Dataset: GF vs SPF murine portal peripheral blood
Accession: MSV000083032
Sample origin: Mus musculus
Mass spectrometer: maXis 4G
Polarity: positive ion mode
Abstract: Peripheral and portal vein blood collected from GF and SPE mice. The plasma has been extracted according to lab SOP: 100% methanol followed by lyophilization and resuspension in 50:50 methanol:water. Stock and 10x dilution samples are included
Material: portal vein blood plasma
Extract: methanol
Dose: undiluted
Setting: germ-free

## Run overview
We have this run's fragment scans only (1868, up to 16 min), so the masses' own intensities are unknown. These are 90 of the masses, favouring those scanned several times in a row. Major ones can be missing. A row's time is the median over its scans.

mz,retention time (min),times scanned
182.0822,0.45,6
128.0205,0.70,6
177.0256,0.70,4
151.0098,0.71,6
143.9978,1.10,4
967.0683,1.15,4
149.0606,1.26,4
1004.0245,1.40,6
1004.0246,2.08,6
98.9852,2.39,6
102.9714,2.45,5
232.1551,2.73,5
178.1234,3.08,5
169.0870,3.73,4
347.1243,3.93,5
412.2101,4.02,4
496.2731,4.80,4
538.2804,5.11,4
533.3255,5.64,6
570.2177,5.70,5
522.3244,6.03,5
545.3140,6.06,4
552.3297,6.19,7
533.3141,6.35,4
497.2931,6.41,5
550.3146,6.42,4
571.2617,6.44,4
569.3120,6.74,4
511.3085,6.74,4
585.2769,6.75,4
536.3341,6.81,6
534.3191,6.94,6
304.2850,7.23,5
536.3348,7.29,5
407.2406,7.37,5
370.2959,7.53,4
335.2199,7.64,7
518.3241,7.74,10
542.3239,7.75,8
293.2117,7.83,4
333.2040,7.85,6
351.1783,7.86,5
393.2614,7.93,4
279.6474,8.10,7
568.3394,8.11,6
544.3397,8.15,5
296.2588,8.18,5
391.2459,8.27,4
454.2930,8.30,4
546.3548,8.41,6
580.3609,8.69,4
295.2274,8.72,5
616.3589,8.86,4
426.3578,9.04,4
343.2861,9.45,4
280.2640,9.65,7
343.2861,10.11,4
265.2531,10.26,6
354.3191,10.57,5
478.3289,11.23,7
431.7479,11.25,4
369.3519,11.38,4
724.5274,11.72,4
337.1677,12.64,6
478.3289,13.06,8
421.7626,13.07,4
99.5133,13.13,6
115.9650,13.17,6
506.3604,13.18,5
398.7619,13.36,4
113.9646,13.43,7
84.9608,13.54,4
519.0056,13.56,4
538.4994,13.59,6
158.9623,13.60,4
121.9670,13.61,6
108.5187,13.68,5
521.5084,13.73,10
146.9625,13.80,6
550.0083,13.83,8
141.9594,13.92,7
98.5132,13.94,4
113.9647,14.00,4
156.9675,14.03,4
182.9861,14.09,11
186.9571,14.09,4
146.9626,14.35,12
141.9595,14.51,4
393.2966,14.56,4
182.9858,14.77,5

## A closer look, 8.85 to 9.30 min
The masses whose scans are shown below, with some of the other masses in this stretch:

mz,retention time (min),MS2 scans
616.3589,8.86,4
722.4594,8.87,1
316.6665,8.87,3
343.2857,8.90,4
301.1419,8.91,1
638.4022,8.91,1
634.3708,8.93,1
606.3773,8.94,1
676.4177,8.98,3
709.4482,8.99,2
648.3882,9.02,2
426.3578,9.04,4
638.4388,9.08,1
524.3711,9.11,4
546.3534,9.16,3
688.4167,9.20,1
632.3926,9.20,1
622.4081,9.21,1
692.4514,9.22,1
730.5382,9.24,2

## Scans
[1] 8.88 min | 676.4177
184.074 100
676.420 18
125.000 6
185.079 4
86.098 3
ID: Likely the lipid PC 26:3;O2 (C34H62NO10P, [M+H]+).
Assigned peaks: m/z 125.000 C2H6O4P+; m/z 184.074 C5H15NO4P+; m/z 676.420 C34H63NO10P+ (precursor)

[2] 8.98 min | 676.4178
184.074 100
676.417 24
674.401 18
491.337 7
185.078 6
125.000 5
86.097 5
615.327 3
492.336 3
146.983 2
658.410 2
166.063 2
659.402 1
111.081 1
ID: Likely the lipid PC 26:3;O2 (C34H62NO10P, [M+H]+).
Assigned peaks: m/z 86.097 C5H12N+; m/z 125.000 C2H6O4P+; m/z 184.074 C5H15NO4P+; m/z 676.417 C34H63NO10P+ (precursor)

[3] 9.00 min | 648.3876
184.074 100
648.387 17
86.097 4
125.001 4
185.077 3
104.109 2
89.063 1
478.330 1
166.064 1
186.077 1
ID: Tentatively the lipid PC 24:3;O2 (C32H58NO10P, [M+H]+).
Assigned peaks: m/z 86.097 C5H12N+; m/z 184.074 C5H15NO4P+; m/z 648.387 C32H59NO10P+ (precursor)

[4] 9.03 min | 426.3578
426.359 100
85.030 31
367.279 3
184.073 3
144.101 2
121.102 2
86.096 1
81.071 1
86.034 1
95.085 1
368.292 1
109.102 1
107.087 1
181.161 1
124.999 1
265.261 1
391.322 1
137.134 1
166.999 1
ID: Ion formula C25H48NO4+; adduct and structure open. Likely class: Fatty Acyls. This scan alone may not settle the call.
Assigned peaks: m/z 85.030 C4H5O2+; m/z 86.096 C5H12N+; m/z 121.102 C9H13+; m/z 426.359 C25H48NO4+ (precursor)

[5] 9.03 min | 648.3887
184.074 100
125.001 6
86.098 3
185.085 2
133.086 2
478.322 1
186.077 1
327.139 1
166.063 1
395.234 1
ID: Tentatively the lipid PC 24:3;O2 (C32H58NO10P, [M+H]+).
Assigned peaks: m/z 125.001 C2H6O4P+; m/z 184.074 C5H15NO4P+

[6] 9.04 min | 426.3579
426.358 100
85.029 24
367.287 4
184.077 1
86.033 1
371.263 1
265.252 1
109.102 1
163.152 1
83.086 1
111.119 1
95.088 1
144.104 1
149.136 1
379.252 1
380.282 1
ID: Ion formula C25H48NO4+; adduct and structure open. Likely class: Fatty Acyls.
Assigned peaks: m/z 85.029 C4H5O2+; m/z 426.358 C25H48NO4+ (precursor)

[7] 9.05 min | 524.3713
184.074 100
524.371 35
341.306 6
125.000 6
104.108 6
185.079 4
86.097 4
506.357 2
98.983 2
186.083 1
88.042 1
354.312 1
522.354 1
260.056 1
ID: lysophosphatidylcholine; LPC 18:0; C26H54NO7P; [M+H]+.
Assigned peaks: m/z 104.108 C5H14NO+; m/z 125.000 C2H6O4P+; m/z 184.074 C5H15NO4P+; m/z 341.306 C21H41O3+; m/z 524.371 C26H55NO7P+ (precursor)

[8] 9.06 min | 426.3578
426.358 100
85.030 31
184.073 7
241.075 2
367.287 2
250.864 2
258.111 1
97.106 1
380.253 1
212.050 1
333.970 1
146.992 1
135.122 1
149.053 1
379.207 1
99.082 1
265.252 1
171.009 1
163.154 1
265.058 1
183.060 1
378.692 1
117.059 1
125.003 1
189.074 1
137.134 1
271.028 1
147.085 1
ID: Best ion formula, uncertain: C25H48NO4+. Likely class: Fatty Acyls.
Assigned peaks: m/z 85.030 C4H5O2+; m/z 426.358 C25H48NO4+ (precursor)

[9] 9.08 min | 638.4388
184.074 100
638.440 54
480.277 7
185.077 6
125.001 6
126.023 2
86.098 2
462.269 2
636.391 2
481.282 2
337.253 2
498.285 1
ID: Tentatively the lipid PC O-24:1;O2 (C32H64NO9P, [M+H]+).
Assigned peaks: m/z 125.001 C2H6O4P+; m/z 184.074 C5H15NO4P+; m/z 638.440 C32H65NO9P+ (precursor)

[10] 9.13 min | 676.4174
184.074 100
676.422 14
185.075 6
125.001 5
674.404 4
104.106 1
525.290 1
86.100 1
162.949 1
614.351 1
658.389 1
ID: Likely the lipid PC 26:3;O2 (C34H62NO10P, [M+H]+).
Assigned peaks: m/z 125.001 C2H6O4P+; m/z 184.074 C5H15NO4P+; m/z 676.422 C34H63NO10P+ (precursor)

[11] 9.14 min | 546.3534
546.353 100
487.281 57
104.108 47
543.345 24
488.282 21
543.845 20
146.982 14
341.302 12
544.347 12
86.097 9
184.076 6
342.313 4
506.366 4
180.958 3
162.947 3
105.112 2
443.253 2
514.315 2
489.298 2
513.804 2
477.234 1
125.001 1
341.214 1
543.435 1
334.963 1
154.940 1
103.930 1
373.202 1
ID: Comes out with scan 7, and together they fit one molecule, C26H54NO7P, as [M+H]+ there and [M+Na]+ here. Tentatively the lipid LPC 18:0 (C26H54NO7P, [M+Na]+).
Assigned peaks: m/z 86.097 C5H12N+; m/z 104.108 C5H14NO+; m/z 146.982 C2H5NaO4P+; m/z 184.076 C12H10NO+; m/z 487.281 C23H45NaO7P+ (C3H9N lost); m/z 546.353 C26H54NNaO7P+ (precursor)

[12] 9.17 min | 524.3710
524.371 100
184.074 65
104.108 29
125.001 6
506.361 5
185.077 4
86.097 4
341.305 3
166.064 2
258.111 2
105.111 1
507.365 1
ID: Fragments are those of a lysophosphatidylcholine. Mass fits LPC 18:0, C26H54NO7P, as [M+H]+. Branching and the place of the chain on the backbone are not determined.
Assigned peaks: m/z 86.097 C5H12N+; m/z 104.108 C5H14NO+; m/z 125.001 C2H6O4P+; m/z 184.074 C5H15NO4P+; m/z 524.371 C26H55NO7P+ (precursor)

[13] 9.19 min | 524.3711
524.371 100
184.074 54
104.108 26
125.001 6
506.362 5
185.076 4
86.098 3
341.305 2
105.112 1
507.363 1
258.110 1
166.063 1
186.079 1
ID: [M+H]+ of LPC 18:0, C26H54NO7P (rule-based lipid annotation).
Assigned peaks: m/z 104.108 C5H14NO+; m/z 125.001 C2H6O4P+; m/z 184.074 C5H15NO4P+; m/z 506.362 C26H53NO6P+ (H2O lost); m/z 524.371 C26H55NO7P+ (precursor)

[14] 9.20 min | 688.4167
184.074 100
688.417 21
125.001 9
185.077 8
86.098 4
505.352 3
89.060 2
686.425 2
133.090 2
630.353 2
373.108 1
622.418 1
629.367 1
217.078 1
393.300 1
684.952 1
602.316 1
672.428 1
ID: Likely formula C35H62NO10P ([M+H]+, ion C35H63NO10P+).
Assigned peaks: m/z 125.001 C2H6O4P+; m/z 184.074 C5H15NO4P+; m/z 688.417 C35H63NO10P+ (precursor)

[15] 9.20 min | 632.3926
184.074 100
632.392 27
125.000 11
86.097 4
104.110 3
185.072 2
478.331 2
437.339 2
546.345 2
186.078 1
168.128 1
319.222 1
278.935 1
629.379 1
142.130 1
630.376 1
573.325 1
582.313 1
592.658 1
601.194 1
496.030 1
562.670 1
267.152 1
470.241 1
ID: Tentatively the lipid PC 24:3;O (C32H58NO9P, [M+H]+).
Assigned peaks: m/z 125.000 C2H6O4P+; m/z 184.074 C5H15NO4P+; m/z 632.392 C32H59NO9P+ (precursor)

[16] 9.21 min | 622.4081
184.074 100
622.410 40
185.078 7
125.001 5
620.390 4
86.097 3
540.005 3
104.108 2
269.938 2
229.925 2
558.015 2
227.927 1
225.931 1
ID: Likely formula C31H60NO9P ([M+H]+, ion C31H61NO9P+). Likely class: Glycerophospholipids.
Assigned peaks: m/z 125.001 C2H6O4P+; m/z 184.074 C5H15NO4P+; m/z 622.410 C31H61NO9P+ (precursor)

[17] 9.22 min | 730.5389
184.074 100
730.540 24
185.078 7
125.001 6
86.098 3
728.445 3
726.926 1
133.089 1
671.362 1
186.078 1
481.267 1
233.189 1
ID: Lipid: PC 32:2 (C40H76NO8P, [M+H]+).
Assigned peaks: m/z 125.001 C2H6O4P+; m/z 184.074 C5H15NO4P+; m/z 730.540 C40H77NO8P+ (precursor)

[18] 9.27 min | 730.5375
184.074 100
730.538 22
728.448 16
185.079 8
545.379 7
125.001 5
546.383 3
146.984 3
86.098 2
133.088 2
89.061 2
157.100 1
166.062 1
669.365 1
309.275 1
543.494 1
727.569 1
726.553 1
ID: Likely formula C40H76NO8P ([M+H]+, ion C40H77NO8P+). Likely class: Glycerophospholipids. This scan alone may not settle the call.
Assigned peaks: m/z 125.001 C2H6O4P+; m/z 184.074 C5H15NO4P+; m/z 730.538 C40H77NO8P+ (precursor)

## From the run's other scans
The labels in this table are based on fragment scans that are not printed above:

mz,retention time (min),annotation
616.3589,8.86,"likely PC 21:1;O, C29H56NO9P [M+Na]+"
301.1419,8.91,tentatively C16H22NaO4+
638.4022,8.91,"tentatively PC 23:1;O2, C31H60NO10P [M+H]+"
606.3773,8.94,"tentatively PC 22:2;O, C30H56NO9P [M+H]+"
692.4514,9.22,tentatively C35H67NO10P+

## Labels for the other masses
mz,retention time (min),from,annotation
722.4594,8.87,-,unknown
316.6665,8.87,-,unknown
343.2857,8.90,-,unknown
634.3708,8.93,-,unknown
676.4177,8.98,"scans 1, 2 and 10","likely PC 26:3;O2, C34H62NO10P [M+H]+"
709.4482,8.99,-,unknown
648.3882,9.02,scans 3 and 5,"tentatively PC 24:3;O2, C32H58NO10P [M+H]+"
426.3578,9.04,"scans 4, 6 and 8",probably C25H48NO4+
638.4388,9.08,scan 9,"tentatively PC O-24:1;O2, C32H64NO9P [M+H]+"
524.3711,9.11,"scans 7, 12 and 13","LPC 18:0, C26H54NO7P [M+H]+"
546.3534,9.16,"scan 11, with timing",probably [M+Na]+ of the molecule that gives 524.3711 (LPC 18:0)
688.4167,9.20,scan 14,probably C35H62NO10P [M+H]+
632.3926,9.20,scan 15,"tentatively PC 24:3;O, C32H58NO9P [M+H]+"
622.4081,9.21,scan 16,probably C31H60NO9P [M+H]+
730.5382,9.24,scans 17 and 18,"PC 32:2, C40H76NO8P [M+H]+"

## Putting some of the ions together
- At 9.11 min, 2 masses probably come from one molecule, LPC 18:0 (C26H54NO7P): 524.3711 [M+H]+ and 546.3534 [M+Na]+.